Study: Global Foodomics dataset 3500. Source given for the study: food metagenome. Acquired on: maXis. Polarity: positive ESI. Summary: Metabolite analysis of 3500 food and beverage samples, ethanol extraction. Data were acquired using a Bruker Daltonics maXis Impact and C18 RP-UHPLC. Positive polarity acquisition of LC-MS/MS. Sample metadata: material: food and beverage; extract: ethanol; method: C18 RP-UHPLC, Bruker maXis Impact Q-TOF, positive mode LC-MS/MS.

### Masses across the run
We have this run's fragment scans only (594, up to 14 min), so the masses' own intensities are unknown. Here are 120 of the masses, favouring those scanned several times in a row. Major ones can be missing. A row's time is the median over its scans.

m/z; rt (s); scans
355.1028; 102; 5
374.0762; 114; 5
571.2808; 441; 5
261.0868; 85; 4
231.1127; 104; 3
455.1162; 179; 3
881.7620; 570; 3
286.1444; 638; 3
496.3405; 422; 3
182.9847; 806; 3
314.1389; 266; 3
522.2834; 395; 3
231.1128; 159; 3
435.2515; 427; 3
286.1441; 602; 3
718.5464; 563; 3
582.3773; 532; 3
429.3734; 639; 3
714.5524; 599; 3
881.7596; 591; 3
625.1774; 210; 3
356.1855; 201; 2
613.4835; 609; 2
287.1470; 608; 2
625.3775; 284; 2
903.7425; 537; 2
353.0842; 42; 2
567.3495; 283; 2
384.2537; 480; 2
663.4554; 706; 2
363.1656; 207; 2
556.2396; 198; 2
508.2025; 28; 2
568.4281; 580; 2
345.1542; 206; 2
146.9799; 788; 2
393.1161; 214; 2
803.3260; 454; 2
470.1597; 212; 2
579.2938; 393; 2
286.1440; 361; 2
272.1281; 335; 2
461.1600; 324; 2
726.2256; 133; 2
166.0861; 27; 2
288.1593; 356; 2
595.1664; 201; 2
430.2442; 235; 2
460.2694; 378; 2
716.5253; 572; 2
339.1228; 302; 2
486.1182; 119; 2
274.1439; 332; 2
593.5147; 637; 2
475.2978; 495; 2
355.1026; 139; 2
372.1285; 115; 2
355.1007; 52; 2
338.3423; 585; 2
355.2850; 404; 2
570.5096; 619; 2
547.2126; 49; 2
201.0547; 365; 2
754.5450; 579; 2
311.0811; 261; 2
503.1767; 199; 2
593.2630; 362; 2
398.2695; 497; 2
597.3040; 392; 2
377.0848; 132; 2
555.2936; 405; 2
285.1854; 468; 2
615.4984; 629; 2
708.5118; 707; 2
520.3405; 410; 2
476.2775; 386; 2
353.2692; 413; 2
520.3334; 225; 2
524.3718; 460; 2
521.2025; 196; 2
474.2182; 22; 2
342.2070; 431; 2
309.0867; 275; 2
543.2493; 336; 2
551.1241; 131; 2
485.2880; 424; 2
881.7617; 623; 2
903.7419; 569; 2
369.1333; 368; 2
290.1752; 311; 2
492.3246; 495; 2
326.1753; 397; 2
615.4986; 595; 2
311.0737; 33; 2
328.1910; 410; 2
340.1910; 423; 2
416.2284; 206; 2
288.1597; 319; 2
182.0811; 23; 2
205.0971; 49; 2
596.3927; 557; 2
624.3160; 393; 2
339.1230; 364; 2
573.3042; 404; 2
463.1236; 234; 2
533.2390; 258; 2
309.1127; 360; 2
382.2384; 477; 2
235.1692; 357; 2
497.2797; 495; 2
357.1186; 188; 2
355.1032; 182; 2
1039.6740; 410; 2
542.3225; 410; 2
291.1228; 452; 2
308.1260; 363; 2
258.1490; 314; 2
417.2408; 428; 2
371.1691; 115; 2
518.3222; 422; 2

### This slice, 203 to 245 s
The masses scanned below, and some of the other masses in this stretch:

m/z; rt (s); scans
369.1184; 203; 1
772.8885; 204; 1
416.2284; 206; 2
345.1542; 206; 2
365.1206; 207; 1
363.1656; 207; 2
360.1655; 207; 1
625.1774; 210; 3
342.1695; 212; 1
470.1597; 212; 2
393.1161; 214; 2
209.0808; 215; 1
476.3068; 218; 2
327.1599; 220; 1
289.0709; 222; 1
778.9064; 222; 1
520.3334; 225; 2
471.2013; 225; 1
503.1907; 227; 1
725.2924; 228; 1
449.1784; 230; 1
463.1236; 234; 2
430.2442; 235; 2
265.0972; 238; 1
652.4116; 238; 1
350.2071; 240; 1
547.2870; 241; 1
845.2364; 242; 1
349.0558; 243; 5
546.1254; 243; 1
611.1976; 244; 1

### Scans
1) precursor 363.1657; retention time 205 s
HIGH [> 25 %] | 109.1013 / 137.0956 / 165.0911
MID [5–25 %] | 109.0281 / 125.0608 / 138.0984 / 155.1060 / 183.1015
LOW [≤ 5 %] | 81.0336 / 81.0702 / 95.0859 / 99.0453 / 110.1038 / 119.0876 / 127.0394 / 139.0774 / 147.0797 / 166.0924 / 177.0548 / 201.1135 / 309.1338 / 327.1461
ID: Ion formula C16H27O9+; adduct and structure open. Estimated probability 0.98.
Peak assignments:
183.1015 C10H15O3+ (loss of C6H12O6)
165.0911 C10H13O2+ (loss of C6H14O7)
155.1060 C9H15O2+
137.0956 C9H13O+
109.1013 C8H13+
109.0281 C6H5O2+

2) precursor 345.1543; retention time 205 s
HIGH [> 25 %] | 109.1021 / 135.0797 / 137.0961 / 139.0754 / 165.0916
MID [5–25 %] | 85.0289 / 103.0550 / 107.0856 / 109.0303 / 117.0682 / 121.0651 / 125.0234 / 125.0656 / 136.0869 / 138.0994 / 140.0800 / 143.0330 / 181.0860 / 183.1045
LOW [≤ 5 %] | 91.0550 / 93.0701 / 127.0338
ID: Ion formula C16H25O8+; adduct and structure open. Estimated probability 0.98.
Peak assignments:
181.0860 C10H13O3+ (loss of C6H12O5)
165.0916 C10H13O2+ (loss of C6H12O6)
143.0330 C6H7O4+
139.0754 C8H11O2+
137.0961 C9H13O+
135.0797 C9H11O+
125.0234 C6H5O3+
121.0651 C8H9O+
107.0856 C8H11+
103.0550 C8H7+
93.0701 C7H9+
91.0550 C7H7+
85.0289 C4H5O2+

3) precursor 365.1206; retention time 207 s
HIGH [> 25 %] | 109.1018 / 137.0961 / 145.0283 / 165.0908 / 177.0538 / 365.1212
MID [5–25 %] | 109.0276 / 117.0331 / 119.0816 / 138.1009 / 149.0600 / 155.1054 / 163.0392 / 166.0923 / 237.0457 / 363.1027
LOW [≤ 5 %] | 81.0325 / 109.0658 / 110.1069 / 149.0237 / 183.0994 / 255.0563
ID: C16H22NaO8+; most likely C16H22O8 as [M+Na]+. No structure assigned. This ion alone may not settle the call. Estimated probability 0.72.
Peak assignments:
365.1212 C16H22NaO8+ (precursor)
177.0538 C10H9O3+ (loss of C6H13NaO5)
165.0908 C10H13O2+
163.0392 C9H7O3+
149.0600 C9H9O2+
149.0237 C8H5O3+
145.0283 C9H5O2+
137.0961 C9H13O+
117.0331 C8H5O+
109.1018 C8H13+
109.0276 C6H5O2+

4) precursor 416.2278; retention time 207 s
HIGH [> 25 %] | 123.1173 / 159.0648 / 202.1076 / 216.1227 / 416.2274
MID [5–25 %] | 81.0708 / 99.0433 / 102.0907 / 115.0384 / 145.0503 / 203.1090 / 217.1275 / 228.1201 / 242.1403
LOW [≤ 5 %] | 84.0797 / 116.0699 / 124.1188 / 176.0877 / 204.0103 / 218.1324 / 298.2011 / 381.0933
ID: C20H34NO8+; most likely C20H33NO8 as [M+H]+. No structure assigned. Estimated probability 0.97.
Candidates for C20H33NO8 [M+H]+, with the chance of each:
COC(=O)CCC(=O)OCCN1C(C)(C)CC(OC(=O)CCC(=O)O)CC1(C)C (in silico) (17%)
not listed (83%)
Peak assignments:
416.2274 C20H34NO8+ (precursor)
216.1227 C10H18NO4+
202.1076 C9H16NO4+
159.0648 C7H11O4+
145.0503 C6H9O4+
123.1173 C9H15+
115.0384 C5H7O3+
102.0907 C5H12NO+
99.0433 C5H7O2+
81.0708 C6H9+

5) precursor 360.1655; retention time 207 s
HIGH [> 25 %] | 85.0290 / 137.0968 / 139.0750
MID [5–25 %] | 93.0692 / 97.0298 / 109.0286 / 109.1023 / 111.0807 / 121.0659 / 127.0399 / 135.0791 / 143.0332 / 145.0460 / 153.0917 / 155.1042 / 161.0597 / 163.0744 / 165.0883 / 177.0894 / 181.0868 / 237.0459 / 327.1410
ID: Appears at about the same time as scan 3, and the two masses fit one molecule, C16H22O8, as [M+Na]+ there and [M+NH4]+ here. That would make the ion C16H26NO8+.
Peak assignments:
163.0744 C10H11O2+ (loss of C6H15NO6)
161.0597 C10H9O2+
153.0917 C9H13O2+
143.0332 C6H7O4+
139.0750 C8H11O2+
137.0968 C9H13O+
111.0807 C7H11O+
109.0286 C6H5O2+
93.0692 C7H9+
85.0290 C4H5O2+

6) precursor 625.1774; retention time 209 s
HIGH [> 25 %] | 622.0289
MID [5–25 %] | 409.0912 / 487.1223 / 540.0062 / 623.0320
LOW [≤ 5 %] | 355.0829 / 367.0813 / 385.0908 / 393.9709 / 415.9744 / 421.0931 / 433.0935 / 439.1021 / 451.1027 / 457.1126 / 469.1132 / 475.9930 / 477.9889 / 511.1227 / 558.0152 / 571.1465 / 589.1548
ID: Ion formula C28H33O16+; adduct and structure open. Some main peaks are unassigned, so the spectrum may be mixed.

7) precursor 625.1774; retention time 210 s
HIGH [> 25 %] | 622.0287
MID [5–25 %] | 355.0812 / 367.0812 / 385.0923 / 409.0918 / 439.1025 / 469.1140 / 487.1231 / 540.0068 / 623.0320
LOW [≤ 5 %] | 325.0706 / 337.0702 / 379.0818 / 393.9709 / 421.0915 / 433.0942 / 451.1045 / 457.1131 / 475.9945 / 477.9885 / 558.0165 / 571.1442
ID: Ion formula C28H33O16+; adduct and structure open. Some main peaks are unassigned, so the spectrum may be mixed.

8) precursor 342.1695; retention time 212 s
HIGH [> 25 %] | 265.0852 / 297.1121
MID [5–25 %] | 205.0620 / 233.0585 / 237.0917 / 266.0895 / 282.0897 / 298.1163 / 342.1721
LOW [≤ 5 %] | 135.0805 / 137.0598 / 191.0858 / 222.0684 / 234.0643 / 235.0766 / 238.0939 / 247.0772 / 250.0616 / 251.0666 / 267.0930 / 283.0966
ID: C20H24NO4+; most likely C20H24NO4 as [M]+. No structure assigned. Estimated probability 0.93. Likely class: Aporphines.
Candidates, with the chance of each:
Magnoflorine, COc1cc2c3c(c1[O-])-c1c(ccc(OC)c1O)CC3[N+](C)(C)CC2 as [M+H]+ (19%)
COc1cc2c(cc1O)CC1c3c(cc(O)c(OC)c3-2)CC[N+]1(C)C as [M]+ (4%)
CCN1CCc2cc(OC)c(O)c3c2C1Cc1cc(O)c(OC)cc1-3 as [M+H]+ (4%)
CCN1CCc2cc(O)c(OC)c3c2C1Cc1cc(O)c(OC)cc1-3 as [M+H]+ (3%)
COc1cc2c(cc1O)-c1c(O)c(OC)cc3c1C(C2)[N+](C)(C)CC3 as [M]+ (in silico) (3%)
not listed (67%)
Peak assignments:
342.1721 C20H24NO4+ (precursor)
297.1121 C18H17O4+ (loss of C2H7N)
265.0852 C17H13O3+
237.0917 C16H13O2+ (loss of C4H11NO2)

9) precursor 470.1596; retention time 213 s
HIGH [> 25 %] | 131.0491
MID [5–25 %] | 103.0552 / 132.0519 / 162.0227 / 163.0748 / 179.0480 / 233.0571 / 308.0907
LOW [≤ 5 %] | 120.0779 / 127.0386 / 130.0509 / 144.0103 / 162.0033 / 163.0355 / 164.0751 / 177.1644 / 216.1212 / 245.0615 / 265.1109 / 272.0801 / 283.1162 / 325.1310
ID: C20H28N3O8S+; most likely C20H27N3O8S as [M+H]+. No structure assigned. Estimated probability 0.98. Likely class: Carboxylic acids and derivatives.
Candidates for C20H27N3O8S [M+H]+, with the chance of each:
COc1cc(C=CCSCC(NC(=O)CCC(N)C(=O)O)C(=O)NCC(=O)O)ccc1O (23%)
COc1cc(C=CCNC(CCC(=O)NC(CS)C(=O)NCC(=O)O)C(=O)O)ccc1O (in silico) (5%)
not listed (72%)
Peak assignments:
163.0748 C10H11O2+
162.0227 C5H8NO3S+
131.0491 C9H7O+

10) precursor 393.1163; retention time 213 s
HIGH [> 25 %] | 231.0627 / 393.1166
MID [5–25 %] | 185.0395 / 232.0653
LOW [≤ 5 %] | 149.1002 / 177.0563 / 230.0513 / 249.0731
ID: C17H22NaO9+; most likely C17H22O9 as [M+Na]+. No structure assigned. A better scan would help confirm this. Estimated probability 0.80.
Peak assignments:
393.1166 C17H22NaO9+ (precursor)
249.0731 C11H14NaO5+ (loss of C6H8O4)
231.0627 C11H12NaO4+ (loss of C6H10O5)

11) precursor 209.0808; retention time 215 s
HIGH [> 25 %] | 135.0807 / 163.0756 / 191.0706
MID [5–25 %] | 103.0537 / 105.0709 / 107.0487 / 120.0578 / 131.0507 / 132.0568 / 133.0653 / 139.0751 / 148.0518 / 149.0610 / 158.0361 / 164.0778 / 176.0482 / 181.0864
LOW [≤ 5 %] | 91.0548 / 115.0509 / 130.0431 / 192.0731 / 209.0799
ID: C11H13O4+; most likely C11H12O4 as [M+H]+. No structure assigned. Estimated probability 0.98. Likely class: Benzopyrans.
Peak assignments:
209.0799 C11H13O4+ (precursor)
191.0706 C11H11O3+ (loss of H2O)
181.0864 C10H13O3+ (loss of CO)
163.0756 C10H11O2+ (loss of CH2O2)
148.0518 C9H8O2+•
139.0751 C8H11O2+ (loss of C3H2O2)
135.0807 C9H11O+ (loss of C2H2O3)
133.0653 C9H9O+ (loss of C2H4O3)
107.0487 C7H7O+ (loss of C4H6O3)
103.0537 C8H7+ (loss of C3H6O4)

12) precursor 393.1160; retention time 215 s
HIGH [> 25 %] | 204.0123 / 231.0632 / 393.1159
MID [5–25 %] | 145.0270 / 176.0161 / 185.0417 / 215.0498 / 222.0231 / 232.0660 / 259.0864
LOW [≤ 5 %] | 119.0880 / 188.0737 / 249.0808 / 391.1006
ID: C17H22NaO9+; most likely C17H22O9 as [M+Na]+. No structure assigned.

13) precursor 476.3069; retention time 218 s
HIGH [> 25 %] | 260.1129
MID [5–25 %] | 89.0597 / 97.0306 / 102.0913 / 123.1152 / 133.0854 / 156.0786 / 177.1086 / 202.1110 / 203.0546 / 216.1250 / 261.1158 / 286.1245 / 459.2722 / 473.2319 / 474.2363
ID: Ion formula C20H46NO11+; adduct and structure open. Estimated probability 0.93. Likely class: Organooxygen compounds.
Peak assignments:
260.1129 C11H18NO6+
203.0546 C8H11O6+
133.0854 C6H13O3+
89.0597 C4H9O2+

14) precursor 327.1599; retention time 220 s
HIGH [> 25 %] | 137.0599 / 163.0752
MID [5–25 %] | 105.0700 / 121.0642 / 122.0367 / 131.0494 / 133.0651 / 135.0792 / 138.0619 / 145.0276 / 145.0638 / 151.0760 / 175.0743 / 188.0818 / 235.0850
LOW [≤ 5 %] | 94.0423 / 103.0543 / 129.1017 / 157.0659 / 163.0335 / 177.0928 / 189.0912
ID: Ion formula C20H23O4+; adduct and structure open. Estimated probability 1.00.
Peak assignments:
175.0743 C11H11O2+ (loss of C9H12O2)
163.0752 C10H11O2+ (loss of C10H12O2)
151.0760 C9H11O2+ (loss of C11H12O2)
145.0638 C10H9O+ (loss of C10H14O3)
145.0276 C9H5O2+ (loss of C11H18O2)
137.0599 C8H9O2+ (loss of C12H14O2)
133.0651 C9H9O+ (loss of C11H14O3)
131.0494 C9H7O+ (loss of C11H16O3)
121.0642 C8H9O+
105.0700 C8H9+
103.0543 C8H7+

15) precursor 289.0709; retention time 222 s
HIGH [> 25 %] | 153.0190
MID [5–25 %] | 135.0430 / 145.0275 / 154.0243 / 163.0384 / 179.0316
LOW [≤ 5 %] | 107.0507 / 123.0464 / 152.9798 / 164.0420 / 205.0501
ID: Ion formula C15H13O6+; adduct and structure open. Estimated probability 0.98. Likely class: Flavonoids. A better scan would help confirm this.
Peak assignments:
163.0384 C9H7O3+ (loss of C6H6O3)
153.0190 C7H5O4+ (loss of C8H8O2)
145.0275 C9H5O2+ (loss of C6H8O4)
135.0430 C8H7O2+ (loss of C7H6O4)

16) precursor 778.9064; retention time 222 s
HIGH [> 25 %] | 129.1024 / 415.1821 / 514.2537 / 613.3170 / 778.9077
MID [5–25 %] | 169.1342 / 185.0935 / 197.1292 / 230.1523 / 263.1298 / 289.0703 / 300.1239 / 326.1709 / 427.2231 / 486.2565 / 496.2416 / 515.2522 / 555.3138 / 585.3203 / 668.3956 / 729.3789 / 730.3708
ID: Small ions: 129.1024 C6H13N2O+.

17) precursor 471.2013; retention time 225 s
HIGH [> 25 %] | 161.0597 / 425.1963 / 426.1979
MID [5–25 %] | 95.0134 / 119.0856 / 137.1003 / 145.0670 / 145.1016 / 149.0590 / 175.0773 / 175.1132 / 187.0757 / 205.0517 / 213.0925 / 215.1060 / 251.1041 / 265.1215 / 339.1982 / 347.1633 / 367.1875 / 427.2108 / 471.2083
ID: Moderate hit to Limonin, CC1(C)OC2CC(=O)OCC23C1CC(=O)C1(C)C3CCC2(C)C(c3ccoc3)OC(=O)C3OC321; C26H30O8 as [M+H]+. The formula is firmer than the structure. (Prenol lipids).
Peak assignments:
427.2108 C25H31O6+ (loss of CO2)
425.1963 C25H29O6+ (loss of CH2O2)
265.1215 C18H17O2+
215.1060 C14H15O2+
187.0757 C12H11O2+
161.0597 C10H9O2+
145.1016 C11H13+
119.0856 C9H11+
95.0134 C5H3O2+

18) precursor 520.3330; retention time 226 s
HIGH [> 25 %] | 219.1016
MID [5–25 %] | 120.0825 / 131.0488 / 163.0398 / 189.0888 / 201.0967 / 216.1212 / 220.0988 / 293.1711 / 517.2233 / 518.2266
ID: [M+NH4]+ of C22H46O12, probably undecaethylene glycol, OCCOCCOCCOCCOCCOCCOCCOCCOCCOCCOCCO. Estimated probability 0.90. Likely class: Organooxygen compounds. A better scan would help confirm this.
Candidates for C22H46O12 [M+NH4]+, with the chance of each:
undecaethylene glycol, OCCOCCOCCOCCOCCOCCOCCOCCOCCOCCOCCO (90%)
not listed (10%)
Peak assignments:
219.1016 C13H15O3+
163.0398 C9H7O3+
131.0488 C9H7O+

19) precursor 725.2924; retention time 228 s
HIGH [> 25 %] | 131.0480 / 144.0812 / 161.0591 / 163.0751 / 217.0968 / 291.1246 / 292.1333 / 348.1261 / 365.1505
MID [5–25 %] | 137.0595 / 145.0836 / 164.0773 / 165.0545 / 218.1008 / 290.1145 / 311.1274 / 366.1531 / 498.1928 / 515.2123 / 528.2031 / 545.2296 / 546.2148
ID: Losses from the precursor: C6H12O6 to 545.2296. Small ions: 144.0812 C10H10N+.

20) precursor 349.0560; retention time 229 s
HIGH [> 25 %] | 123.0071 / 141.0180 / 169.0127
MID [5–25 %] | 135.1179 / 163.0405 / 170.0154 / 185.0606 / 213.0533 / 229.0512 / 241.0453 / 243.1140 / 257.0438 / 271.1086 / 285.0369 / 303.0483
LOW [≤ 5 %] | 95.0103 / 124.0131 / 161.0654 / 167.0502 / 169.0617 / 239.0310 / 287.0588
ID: Ion formula C16H13O9+; adduct and structure open. Estimated probability 0.96.
Candidates for C16H12O9 [M+H]+, with the chance of each:
O=c1c(O)c(-c2cc(O)c(O)c(CO)c2)oc2cc(O)c(O)c(O)c12 (13%)
not listed (87%)
Peak assignments:
303.0483 C15H11O7+ (loss of CH2O2)
257.0438 C14H9O5+ (loss of C2H4O4)
169.0127 C7H5O5+ (loss of C9H8O4)
141.0180 C6H5O4+

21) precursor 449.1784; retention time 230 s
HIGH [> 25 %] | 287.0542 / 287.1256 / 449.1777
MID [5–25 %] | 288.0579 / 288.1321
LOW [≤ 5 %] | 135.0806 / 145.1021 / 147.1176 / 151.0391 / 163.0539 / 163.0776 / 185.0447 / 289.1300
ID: C21H30NaO9+; most likely C21H30O9 as [M+Na]+. No structure assigned. Estimated probability 0.91.
Peak assignments:
449.1777 C21H30NaO9+ (precursor)
288.1321 C15H21NaO4+•
287.1256 C15H20NaO4+ (loss of C6H10O5)
135.0806 C9H11O+

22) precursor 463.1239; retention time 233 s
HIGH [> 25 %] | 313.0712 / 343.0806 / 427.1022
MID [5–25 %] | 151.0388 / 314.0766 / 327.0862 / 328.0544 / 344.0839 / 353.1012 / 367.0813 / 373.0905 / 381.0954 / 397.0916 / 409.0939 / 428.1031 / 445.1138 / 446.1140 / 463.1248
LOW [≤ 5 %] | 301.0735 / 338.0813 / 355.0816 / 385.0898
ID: Tentative: Scoparin (C22H22O11, [M+H]+), COc1cc(-c2cc(=O)c3c(O)cc(O)c(C4OC(CO)C(O)C(O)C4O)c3o2)ccc1O, or a close isomer. Ambiguous: Isoscoparin (COc1cc(-c2cc(=O)c3c(O)c(C4OC(CO)C(O)C(O)C4O)c(O)cc3o2)ccc1O) fits too. (Flavonoids).
Peak assignments:
463.1248 C22H23O11+ (precursor)
445.1138 C22H21O10+ (loss of H2O)
427.1022 C22H19O9+ (loss of 2 H2O)
397.0916 C21H17O8+
373.0905 C19H17O8+ (loss of C3H6O3)
367.0813 C20H15O7+
355.0816 C19H15O7+ (loss of C3H8O4)
353.1012 C20H17O6+ (loss of C2H6O5)
343.0806 C18H15O7+ (loss of C4H8O4)
313.0712 C17H13O6+ (loss of C5H10O5)

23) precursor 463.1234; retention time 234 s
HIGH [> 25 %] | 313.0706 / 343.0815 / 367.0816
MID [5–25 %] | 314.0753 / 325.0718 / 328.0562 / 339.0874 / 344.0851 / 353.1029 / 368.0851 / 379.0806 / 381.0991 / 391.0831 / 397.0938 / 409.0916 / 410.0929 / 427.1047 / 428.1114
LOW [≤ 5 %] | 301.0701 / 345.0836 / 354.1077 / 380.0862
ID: Ion formula C22H23O11+; adduct and structure open. Estimated probability 1.00. Likely class: Flavonoids.
Peak assignments:
409.0916 C22H17O8+ (loss of 3 H2O)
379.0806 C21H15O7+
367.0816 C20H15O7+
353.1029 C20H17O6+ (loss of C2H6O5)
343.0815 C18H15O7+ (loss of C4H8O4)
339.0874 C19H15O6+ (loss of C3H8O5)
325.0718 C18H13O6+ (loss of C4H10O5)
313.0706 C17H13O6+ (loss of C5H10O5)
301.0701 C16H13O6+ (loss of C6H10O5)

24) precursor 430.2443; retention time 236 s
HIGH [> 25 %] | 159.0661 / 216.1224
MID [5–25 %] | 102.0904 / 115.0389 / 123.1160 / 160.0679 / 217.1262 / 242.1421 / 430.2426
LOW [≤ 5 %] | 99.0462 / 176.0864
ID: Small ions: 123.1160 C9H15+, 115.0389 C5H7O3+.

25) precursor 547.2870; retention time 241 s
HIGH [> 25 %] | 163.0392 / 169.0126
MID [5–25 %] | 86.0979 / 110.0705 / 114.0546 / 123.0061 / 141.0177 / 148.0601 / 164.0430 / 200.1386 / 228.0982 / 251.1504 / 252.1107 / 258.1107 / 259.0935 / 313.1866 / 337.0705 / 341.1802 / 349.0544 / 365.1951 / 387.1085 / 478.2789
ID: Tentative composition C26H39N6O7+. A better scan would help confirm this. Estimated probability 0.72.
Peak assignments:
365.1951 C20H29O6+ (loss of C6H10N6O)
341.1802 C15H25N4O5+
313.1866 C14H25N4O4+
259.0935 C11H11N6O2+
251.1504 C12H19N4O2+
228.0982 C9H14N3O4+
200.1386 C9H18N3O2+
169.0126 C7H5O5+
163.0392 C9H7O3+
148.0601 C5H10NO4+
141.0177 C6H5O4+
114.0546 C5H8NO2+
110.0705 C5H8N3+

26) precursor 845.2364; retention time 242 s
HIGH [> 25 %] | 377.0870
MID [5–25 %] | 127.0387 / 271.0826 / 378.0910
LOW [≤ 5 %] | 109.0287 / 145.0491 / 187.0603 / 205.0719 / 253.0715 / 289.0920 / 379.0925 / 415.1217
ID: Ion formula C36H45O23+; adduct and structure open. Estimated probability 0.99.
Peak assignments:
377.0870 C18H17O9+
145.0491 C6H9O4+
127.0387 C6H7O3+

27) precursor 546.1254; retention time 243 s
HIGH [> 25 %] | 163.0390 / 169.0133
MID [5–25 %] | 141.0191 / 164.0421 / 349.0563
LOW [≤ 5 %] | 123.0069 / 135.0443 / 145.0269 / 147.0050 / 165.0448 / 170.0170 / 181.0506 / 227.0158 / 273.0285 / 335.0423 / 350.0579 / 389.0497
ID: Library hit: 3,4-bis[[(E)-3-(3,4-dihydroxyphenyl)prop-2-enoyl]oxy]-3,4-dihydro-2H-pyran-2,6-dicarboxylic acid; C25H20O13; [M+NH4]+; O=C(C=Cc1ccc(O)c(O)c1)OC1C=C(C(=O)O)OC(C(=O)O)C1OC(=O)C=Cc1ccc(O)c(O)c1. Compound class: Carboxylic acids and derivatives.
Peak assignments:
349.0563 C16H13O9+ (loss of C9H11NO4)
169.0133 C7H5O5+
163.0390 C9H7O3+ caffeoyl acylium
141.0191 C6H5O4+
135.0443 C8H7O2+

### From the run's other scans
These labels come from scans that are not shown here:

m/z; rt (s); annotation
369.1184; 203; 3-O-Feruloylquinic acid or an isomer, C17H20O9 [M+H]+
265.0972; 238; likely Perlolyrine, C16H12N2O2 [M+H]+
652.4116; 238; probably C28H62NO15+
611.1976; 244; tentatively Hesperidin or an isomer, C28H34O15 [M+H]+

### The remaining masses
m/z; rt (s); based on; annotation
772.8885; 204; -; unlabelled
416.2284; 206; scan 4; probably C20H33NO8 [M+H]+
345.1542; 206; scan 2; C16H25O8+
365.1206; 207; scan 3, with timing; probably [M+Na]+ of the molecule that gives 360.1655 (C16H22O8)
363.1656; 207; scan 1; C16H27O9+
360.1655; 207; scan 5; probably C16H22O8 [M+NH4]+
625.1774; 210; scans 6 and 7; probably C28H33O16+ (the spectrum may be mixed)
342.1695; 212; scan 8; probably C20H24NO4 [M]+
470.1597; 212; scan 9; probably C20H27N3O8S [M+H]+
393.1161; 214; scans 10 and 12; probably C17H22O9 [M+Na]+
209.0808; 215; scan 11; probably C11H12O4 [M+H]+
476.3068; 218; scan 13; C20H46NO11+
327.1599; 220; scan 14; C20H23O4+
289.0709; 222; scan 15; probably C15H13O6+
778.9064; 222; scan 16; unlabelled
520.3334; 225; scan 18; likely undecaethylene glycol, C22H46O12 [M+NH4]+, usually a lab contaminant
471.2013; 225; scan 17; tentatively Limonin or an isomer, C26H30O8 [M+H]+
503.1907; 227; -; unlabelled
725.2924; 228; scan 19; unlabelled
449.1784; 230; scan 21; probably C21H30O9 [M+Na]+
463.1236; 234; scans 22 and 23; tentatively Scoparin or an isomer, C22H22O11 [M+H]+
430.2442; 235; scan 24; unlabelled
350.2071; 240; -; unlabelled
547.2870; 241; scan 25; tentatively C26H39N6O7+
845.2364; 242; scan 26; C36H45O23+
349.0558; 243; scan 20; C16H13O9+
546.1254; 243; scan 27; putatively 3,4-bis[[(E)-3-(3,4-dihydroxyphenyl)prop-2-enoyl]oxy]-3,4-dihydro-2H-pyran-2,6-dicarboxylic acid, C25H20O13 [M+NH4]+

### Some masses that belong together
- At 207 s, 2 masses probably come from one molecule, C16H22O8: 360.1655 [M+NH4]+ and 365.1206 [M+Na]+.